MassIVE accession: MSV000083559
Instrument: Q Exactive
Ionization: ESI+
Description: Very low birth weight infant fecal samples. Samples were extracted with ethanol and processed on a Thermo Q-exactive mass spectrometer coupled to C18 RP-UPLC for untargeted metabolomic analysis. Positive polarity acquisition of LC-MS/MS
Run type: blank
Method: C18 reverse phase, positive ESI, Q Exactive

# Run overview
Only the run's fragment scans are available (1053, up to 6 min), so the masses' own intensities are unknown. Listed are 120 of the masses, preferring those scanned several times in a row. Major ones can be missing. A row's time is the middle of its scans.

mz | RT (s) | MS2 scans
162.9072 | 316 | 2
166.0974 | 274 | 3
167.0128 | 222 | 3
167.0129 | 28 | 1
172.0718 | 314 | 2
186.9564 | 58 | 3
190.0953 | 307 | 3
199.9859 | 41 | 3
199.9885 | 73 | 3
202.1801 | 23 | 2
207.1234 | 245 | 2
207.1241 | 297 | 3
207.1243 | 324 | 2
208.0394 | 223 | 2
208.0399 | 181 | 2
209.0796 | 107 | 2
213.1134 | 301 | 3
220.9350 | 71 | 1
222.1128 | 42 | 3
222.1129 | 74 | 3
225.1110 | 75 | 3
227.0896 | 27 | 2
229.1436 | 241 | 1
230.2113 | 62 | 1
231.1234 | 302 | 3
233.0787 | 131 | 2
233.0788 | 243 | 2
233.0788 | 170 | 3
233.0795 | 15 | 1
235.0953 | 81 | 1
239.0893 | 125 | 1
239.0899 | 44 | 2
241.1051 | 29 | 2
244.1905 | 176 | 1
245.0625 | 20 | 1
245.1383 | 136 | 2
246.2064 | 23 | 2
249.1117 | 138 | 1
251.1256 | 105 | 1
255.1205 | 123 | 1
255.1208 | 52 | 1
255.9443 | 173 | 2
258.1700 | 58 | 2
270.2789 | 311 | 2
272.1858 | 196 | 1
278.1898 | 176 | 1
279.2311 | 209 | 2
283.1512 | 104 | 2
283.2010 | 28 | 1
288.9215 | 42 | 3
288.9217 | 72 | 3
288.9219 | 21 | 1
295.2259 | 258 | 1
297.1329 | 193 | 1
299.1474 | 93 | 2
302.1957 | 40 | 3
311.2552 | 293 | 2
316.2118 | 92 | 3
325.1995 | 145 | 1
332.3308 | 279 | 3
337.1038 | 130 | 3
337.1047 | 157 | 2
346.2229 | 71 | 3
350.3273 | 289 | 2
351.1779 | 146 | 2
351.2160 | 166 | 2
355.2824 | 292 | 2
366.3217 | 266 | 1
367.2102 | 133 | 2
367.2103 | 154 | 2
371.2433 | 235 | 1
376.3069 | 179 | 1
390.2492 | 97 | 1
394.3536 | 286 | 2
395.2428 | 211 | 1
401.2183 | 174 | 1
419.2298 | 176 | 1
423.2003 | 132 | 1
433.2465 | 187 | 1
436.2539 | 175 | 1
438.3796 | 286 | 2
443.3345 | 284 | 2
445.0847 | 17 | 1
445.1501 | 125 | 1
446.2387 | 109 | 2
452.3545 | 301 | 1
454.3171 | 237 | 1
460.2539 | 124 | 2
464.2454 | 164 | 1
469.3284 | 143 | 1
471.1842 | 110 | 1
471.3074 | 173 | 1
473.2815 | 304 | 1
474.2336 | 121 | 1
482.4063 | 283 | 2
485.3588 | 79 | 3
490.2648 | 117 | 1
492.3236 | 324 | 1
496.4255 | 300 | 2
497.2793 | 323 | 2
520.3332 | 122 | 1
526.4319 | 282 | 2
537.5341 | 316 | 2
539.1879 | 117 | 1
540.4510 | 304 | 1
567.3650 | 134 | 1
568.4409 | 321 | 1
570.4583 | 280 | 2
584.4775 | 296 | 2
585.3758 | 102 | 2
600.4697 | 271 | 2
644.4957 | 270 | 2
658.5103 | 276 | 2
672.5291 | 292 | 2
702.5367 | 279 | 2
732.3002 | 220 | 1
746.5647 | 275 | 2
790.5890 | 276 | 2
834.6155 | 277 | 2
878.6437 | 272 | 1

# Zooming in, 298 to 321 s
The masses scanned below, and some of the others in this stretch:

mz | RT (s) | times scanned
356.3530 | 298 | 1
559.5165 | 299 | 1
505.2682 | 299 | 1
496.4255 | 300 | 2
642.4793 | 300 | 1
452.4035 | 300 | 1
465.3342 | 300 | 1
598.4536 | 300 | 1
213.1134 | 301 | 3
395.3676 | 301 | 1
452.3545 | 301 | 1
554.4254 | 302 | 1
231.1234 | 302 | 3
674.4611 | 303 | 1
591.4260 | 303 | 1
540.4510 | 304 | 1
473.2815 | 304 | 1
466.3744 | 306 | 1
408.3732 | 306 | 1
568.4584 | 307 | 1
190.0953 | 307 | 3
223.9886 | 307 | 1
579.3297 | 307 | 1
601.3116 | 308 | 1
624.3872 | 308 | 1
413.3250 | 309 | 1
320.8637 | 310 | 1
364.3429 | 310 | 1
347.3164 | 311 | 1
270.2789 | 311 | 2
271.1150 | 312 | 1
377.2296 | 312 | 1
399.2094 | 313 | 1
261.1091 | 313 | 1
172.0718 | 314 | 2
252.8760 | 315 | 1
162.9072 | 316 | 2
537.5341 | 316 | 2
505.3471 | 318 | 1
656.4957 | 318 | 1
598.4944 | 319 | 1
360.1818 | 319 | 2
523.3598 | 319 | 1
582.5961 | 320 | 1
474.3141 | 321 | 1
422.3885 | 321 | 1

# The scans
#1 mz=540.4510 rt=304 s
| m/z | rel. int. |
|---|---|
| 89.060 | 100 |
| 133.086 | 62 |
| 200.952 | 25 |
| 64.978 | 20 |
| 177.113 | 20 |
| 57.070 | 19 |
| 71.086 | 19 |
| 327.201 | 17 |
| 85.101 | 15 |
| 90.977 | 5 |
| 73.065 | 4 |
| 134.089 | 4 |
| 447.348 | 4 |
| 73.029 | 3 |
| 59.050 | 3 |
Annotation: Tentatively CCCCCCCCCCCCCCOCCOCCOCCOCCOCCOCCOCCO or a related isomer (C28H58O8, [M+NH4]+). Estimated probability 0.62. Likely class: Organooxygen compounds.
Fragment ions:
57.070 C4H9+
71.086 C5H11+
73.065 C4H9O+
85.101 C6H13+
327.201 C14H31O8+

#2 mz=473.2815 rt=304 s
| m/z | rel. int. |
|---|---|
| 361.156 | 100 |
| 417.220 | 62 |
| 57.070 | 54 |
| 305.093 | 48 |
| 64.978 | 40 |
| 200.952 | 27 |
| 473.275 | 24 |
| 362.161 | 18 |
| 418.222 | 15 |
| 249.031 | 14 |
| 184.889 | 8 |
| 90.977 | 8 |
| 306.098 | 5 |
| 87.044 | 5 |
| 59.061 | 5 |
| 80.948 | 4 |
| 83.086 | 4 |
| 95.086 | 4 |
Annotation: Likely formula C28H41O4P ([M+H]+, ion C28H42O4P+). Estimated probability 0.75.
Fragment ions:
57.070 C4H9+
83.086 C6H11+
249.031 C12H10O4P+
305.093 C16H18O4P+
361.156 C20H26O4P+
417.220 C24H34O4P+ loss of C4H8
Structure candidates for C28H41O4P [M+H]+, most likely first:
CC(C)(C)c1cc2c(c(C(C)(C)C)c1)OP(=O)(O)Oc1c-2cc(C(C)(C)C)cc1C(C)(C)C 0.48
other 0.52

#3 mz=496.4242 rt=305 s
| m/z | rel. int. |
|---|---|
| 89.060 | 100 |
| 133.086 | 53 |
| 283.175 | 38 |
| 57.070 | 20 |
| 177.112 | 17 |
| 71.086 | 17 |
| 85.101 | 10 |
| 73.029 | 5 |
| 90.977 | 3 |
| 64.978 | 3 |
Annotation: Tentatively 3,6,9,12,15,18-Hexaoxadotriacontan-1-ol, CCCCCCCCCCCCCCOCCOCCOCCOCCOCCOCCO or a related isomer (C26H54O7, [M+NH4]+). Estimated probability 0.57. Likely class: Organooxygen compounds.
Fragment ions:
57.070 C4H9+
71.086 C5H11+
73.029 C3H5O2+
85.101 C6H13+
283.175 C12H27O7+

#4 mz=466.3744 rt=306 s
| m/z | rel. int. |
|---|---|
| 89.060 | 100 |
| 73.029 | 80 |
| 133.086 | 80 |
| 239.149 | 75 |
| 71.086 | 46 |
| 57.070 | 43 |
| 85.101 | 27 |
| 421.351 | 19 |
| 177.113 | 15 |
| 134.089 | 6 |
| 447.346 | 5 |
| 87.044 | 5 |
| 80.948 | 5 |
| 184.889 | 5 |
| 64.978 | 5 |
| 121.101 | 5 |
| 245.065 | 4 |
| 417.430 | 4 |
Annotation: Likely formula C24H48O7 ([M+NH4]+, ion C24H52NO7+). Estimated probability 0.90. Likely class: Carboxylic acids and derivatives.
Fragment ions:
57.070 C4H9+
71.086 C5H11+
73.029 C3H5O2+
85.101 C6H13+
87.044 C4H7O2+
121.101 C9H13+
239.149 C10H23O6+
421.351 C23H49O6+ loss of CH3NO
Structure candidates for C24H48O7 [M+NH4]+, most likely first:
CCCCCCCCCCCCCC(=O)OCCOCCOCCOCCOCCO 0.07
CCCCCCCCCCCCCOCCOCCOCCOCCOCCOC=O (in silico) 0.07
CCCCCCCCCCCCOCCOCCOCCOCCOCCOC(C)=O 0.04
other 0.82

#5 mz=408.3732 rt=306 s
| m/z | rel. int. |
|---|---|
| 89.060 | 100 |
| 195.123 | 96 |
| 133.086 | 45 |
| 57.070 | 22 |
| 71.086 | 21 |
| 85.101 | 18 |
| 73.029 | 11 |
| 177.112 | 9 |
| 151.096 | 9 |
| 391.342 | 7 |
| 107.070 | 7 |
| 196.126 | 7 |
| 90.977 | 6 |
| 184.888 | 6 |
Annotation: By mass alone: 107.070 C4H11O3+, 89.060 C4H9O2+, 85.101 C6H13+, 73.029 C3H5O2+, 71.086 C5H11+, 57.070 C4H9+. Formula: undetermined. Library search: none.

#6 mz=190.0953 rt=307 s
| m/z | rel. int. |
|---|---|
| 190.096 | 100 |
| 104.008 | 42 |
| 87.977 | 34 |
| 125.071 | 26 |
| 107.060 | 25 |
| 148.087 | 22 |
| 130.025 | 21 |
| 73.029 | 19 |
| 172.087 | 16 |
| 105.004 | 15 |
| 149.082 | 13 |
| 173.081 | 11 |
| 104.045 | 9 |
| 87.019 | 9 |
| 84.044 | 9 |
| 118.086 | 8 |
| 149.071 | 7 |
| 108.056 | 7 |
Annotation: By mass alone: 148.087 C8H10N3+, 125.071 C6H9N2O+, 118.086 C5H12NO2+, 107.060 C6H7N2+, 84.044 C4H6NO+. Formula: undetermined. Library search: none.

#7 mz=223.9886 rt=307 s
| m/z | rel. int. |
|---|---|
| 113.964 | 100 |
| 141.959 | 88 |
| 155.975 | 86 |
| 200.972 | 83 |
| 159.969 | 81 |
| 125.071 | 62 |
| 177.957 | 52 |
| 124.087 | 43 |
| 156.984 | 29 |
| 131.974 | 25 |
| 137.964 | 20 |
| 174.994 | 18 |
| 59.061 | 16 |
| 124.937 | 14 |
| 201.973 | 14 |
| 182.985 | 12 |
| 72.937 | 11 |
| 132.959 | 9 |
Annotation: Reads as inorganic or metal-containing ion. Estimated probability 0.80.

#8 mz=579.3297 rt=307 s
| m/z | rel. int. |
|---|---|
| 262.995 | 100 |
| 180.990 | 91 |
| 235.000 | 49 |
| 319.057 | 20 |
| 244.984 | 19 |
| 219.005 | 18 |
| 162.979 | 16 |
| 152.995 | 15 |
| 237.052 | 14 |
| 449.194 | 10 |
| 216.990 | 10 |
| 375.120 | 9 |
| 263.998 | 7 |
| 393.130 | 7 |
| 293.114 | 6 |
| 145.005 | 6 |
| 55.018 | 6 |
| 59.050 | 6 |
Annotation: Likely formula C28H51O10P ([M+H]+, ion C28H52O10P+). Estimated probability 0.86.
Fragment ions:
55.018 C3H3O+
59.050 C3H7O+
145.005 C5H6O3P+
152.995 C3H6O5P+
162.979 C4H4O5P+
180.990 C4H6O6P+
216.990 C7H6O6P+
219.005 C7H8O6P+
235.000 C7H8O7P+
237.052 C8H14O6P+
244.984 C8H6O7P+
262.995 C8H8O8P+
293.114 C12H22O6P+
393.130 C16H26O9P+
449.194 C20H34O9P+
Structure candidates for C28H51O10P [M+H]+, most likely first:
CCCCOC(=O)CC(C(=O)OCCCC)P(=O)(OCCCC)C(CC(=O)OCCCC)C(=O)OCCCC (in silico) 0.18
other 0.82

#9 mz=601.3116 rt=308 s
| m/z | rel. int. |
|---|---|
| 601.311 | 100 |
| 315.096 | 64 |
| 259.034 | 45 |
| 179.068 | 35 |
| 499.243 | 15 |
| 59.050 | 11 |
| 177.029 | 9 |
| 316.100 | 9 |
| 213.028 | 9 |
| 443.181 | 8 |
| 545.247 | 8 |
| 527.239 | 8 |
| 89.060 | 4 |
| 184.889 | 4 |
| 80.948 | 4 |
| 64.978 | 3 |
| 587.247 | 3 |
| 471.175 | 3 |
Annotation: Comes out with scan 8, and the two masses fit one molecule, C28H51O10P, as [M+H]+ there and [M+Na]+ here. The ion is then C28H51NaO10P+.
Fragment ions:
59.050 C3H7O+
89.060 C4H9O2+
177.029 C4H11NaO4P+
179.068 C8H12NaO3+
213.028 C7H11NaO4P+
259.034 C8H13NaO6P+
315.096 C12H21NaO6P+
443.181 C19H33NaO8P+
471.175 C20H33NaO9P+
527.239 C24H41NaO9P+ loss of C4H10O
545.247 C24H43NaO10P+ loss of C4H8
601.311 precursor

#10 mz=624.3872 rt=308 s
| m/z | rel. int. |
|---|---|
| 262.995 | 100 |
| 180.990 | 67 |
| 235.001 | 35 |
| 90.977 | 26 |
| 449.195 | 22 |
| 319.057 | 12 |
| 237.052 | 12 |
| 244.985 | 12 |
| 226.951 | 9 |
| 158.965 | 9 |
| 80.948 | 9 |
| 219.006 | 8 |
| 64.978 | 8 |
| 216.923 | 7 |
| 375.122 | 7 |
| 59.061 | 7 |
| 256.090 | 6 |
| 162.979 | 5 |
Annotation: By mass alone: 59.061 C2H7N2+. Formula: undetermined. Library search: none.

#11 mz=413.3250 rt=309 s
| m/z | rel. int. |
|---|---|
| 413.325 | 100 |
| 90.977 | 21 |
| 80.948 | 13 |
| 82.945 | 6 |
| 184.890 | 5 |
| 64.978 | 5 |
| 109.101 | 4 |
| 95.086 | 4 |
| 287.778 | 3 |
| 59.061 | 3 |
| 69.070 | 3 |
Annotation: Tentative composition C22H46NaO5+. This ion alone may not settle the call.

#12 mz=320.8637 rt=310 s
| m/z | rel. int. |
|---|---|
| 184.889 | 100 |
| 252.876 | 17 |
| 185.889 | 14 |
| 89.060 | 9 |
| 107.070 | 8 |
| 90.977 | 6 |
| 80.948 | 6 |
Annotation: Reads as inorganic or metal-containing ion. Estimated probability 0.80.

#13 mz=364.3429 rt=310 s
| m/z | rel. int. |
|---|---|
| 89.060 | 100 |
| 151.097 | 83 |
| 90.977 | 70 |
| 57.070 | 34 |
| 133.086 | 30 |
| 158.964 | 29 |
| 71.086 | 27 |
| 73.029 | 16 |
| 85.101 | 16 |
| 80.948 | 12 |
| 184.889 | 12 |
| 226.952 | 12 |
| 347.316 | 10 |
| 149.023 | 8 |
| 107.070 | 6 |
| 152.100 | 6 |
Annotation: Tentatively 2-[2-(2-tetradecoxyethoxy)ethoxy]ethanol, CCCCCCCCCCCCCCOCCOCCOCCO or a related isomer (C20H42O4, [M+NH4]+). Estimated probability 0.57.
Fragment ions:
57.070 C4H9+
71.086 C5H11+
73.029 C3H5O2+
85.101 C6H13+
107.070 C4H11O3+
151.097 C6H15O4+
347.316 C20H43O4+ loss of NH3

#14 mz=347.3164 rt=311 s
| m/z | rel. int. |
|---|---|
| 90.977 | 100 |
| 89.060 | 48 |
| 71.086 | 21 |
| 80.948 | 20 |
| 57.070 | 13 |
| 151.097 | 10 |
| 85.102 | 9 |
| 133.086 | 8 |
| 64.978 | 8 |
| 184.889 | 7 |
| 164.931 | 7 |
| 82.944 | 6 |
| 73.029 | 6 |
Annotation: Elutes with scan 13, and together they fit one molecule, C20H42O4, as [M+NH4]+ there and [M+H]+ here. That would make the ion C20H43O4+.

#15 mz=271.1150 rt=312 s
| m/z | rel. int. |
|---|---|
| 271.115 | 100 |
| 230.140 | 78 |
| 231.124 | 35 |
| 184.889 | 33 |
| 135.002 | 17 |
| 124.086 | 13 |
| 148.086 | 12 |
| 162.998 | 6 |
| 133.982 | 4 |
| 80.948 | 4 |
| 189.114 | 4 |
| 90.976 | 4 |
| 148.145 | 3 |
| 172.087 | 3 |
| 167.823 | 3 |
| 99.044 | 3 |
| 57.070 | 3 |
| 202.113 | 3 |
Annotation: By mass alone: 148.086 C8H10N3+, 124.086 C6H10N3+. Formula: undetermined. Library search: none.

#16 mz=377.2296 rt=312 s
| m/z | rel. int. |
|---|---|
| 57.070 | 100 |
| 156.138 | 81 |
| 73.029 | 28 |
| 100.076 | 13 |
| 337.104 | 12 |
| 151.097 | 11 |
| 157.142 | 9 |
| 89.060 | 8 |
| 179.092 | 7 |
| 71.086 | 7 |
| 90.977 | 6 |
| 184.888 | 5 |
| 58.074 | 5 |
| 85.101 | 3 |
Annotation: By mass alone: 156.138 C9H18NO+, 89.060 C4H9O2+, 73.029 C3H5O2+, 71.086 C5H11+, 57.070 C4H9+. Formula candidates: C17H33N2O7+ 0.09. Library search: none.

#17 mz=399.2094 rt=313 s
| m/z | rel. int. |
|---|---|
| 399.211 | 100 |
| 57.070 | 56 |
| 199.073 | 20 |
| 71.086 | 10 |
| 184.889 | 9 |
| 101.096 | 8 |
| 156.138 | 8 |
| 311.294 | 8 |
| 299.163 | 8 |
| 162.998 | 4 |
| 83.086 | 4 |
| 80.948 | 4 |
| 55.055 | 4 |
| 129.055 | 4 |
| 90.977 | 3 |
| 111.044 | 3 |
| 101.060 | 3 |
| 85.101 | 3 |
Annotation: By mass alone: 129.055 C6H9O3+, 111.044 C6H7O2+, 85.101 C6H13+, 83.086 C6H11+, 71.086 C5H11+, 57.070 C4H9+, 55.055 C4H7+. Formula: undetermined. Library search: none.

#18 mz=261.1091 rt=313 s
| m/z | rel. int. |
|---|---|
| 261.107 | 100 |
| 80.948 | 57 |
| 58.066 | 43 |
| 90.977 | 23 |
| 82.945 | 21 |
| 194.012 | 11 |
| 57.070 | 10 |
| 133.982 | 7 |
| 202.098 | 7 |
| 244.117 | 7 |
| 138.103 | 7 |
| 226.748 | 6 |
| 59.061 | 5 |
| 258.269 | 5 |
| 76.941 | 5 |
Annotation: By mass alone: 59.061 C2H7N2+, 58.066 C3H8N+, 57.070 C4H9+. Formula: undetermined. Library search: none.

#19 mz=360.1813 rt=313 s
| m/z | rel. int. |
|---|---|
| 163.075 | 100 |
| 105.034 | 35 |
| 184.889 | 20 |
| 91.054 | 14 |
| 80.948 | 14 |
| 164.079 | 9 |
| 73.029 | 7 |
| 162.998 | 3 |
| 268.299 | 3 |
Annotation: Likely formula C20H22O5 ([M+NH4]+, ion C20H26NO5+). Estimated probability 0.84. Likely class: Benzene and substituted derivatives. A better scan would help confirm this.
Fragment ions:
73.029 C3H5O2+
91.054 C7H7+
105.034 C7H5O+
163.075 C10H11O2+
Structure candidates for C20H22O5 [M+NH4]+, most likely first:
Di(propylene glycol) dibenzoate, CC(COCC(C)OC(=O)c1ccccc1)OC(=O)c1ccccc1 0.25
2-(2-benzoyloxypropoxy)propyl benzoate, CC(COC(=O)c1ccccc1)OCC(C)OC(=O)c1ccccc1 0.11
3-(3-benzoyloxypropoxy)propyl benzoate, O=C(OCCCOCCCOC(=O)c1ccccc1)c1ccccc1 0.08
2-(1-benzoyloxypropan-2-yloxy)propyl benzoate, CC(COC(=O)c1ccccc1)OC(C)COC(=O)c1ccccc1 0.04
other 0.52

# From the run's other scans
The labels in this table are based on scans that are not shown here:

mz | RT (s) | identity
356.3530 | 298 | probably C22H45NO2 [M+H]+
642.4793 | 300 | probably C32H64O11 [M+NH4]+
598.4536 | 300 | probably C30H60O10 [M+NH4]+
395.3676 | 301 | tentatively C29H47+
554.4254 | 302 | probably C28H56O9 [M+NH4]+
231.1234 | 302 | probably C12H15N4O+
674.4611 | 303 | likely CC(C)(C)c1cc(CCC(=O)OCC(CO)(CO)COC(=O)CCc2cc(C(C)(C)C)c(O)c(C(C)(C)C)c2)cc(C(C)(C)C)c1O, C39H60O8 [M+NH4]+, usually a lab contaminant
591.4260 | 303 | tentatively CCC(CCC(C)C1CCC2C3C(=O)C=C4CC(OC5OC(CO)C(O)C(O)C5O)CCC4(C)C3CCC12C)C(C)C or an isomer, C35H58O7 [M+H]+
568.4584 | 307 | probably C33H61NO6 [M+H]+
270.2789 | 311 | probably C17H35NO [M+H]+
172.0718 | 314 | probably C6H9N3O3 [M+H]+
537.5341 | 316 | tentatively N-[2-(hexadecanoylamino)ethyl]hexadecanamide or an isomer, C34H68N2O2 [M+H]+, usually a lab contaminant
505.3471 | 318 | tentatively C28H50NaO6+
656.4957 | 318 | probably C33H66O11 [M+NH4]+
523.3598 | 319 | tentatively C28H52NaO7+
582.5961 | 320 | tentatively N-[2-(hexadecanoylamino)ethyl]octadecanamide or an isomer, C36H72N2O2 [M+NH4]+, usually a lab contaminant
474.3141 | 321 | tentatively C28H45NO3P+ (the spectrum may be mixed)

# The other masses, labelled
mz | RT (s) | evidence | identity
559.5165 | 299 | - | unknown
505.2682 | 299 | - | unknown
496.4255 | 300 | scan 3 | tentatively 3,6,9,12,15,18-Hexaoxadotriacontan-1-ol or an isomer, C26H54O7 [M+NH4]+, usually a lab contaminant
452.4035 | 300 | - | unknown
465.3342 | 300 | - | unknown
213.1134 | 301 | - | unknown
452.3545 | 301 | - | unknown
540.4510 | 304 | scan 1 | tentatively CCCCCCCCCCCCCCOCCOCCOCCOCCOCCOCCOCCO or an isomer, C28H58O8 [M+NH4]+, usually a lab contaminant
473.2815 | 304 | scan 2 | probably C28H41O4P [M+H]+
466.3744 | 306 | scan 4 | probably C24H48O7 [M+NH4]+
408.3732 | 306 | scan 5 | unknown
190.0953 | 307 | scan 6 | unknown
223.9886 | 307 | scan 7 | probably an inorganic or metal-containing ion
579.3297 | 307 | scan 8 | probably C28H51O10P [M+H]+
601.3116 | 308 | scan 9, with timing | probably [M+Na]+ of the molecule that gives 579.3297 (C28H51O10P)
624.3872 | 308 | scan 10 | unknown
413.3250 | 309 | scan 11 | tentatively C22H46NaO5+
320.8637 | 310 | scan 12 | probably an inorganic or metal-containing ion
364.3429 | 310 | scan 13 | tentatively 2-[2-(2-tetradecoxyethoxy)ethoxy]ethanol or an isomer, C20H42O4 [M+NH4]+, usually a lab contaminant
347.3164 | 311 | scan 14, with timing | probably [M+H]+ of the molecule that gives 364.3429 (tentatively 2-[2-(2-tetradecoxyethoxy)ethoxy]ethanol or an isomer), usually a lab contaminant
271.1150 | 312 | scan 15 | unknown
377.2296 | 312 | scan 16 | unknown
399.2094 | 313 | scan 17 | unknown
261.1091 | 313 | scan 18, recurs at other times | unknown (perhaps background, or a peak's tail)
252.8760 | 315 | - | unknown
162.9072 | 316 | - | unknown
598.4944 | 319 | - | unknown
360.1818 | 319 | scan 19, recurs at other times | probably C20H22O5 [M+NH4]+ (perhaps background, or a peak's tail)
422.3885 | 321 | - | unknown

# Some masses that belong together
- At 307 s, 2 masses probably come from one molecule, C28H51O10P: 579.3297 [M+H]+ and 601.3116 [M+Na]+.
- At 310 s, 2 masses probably come from one molecule, tentatively 2-[2-(2-tetradecoxyethoxy)ethoxy]ethanol or an isomer (C20H42O4), usually a lab contaminant: 364.3429 [M+NH4]+ and 347.3164 [M+H]+.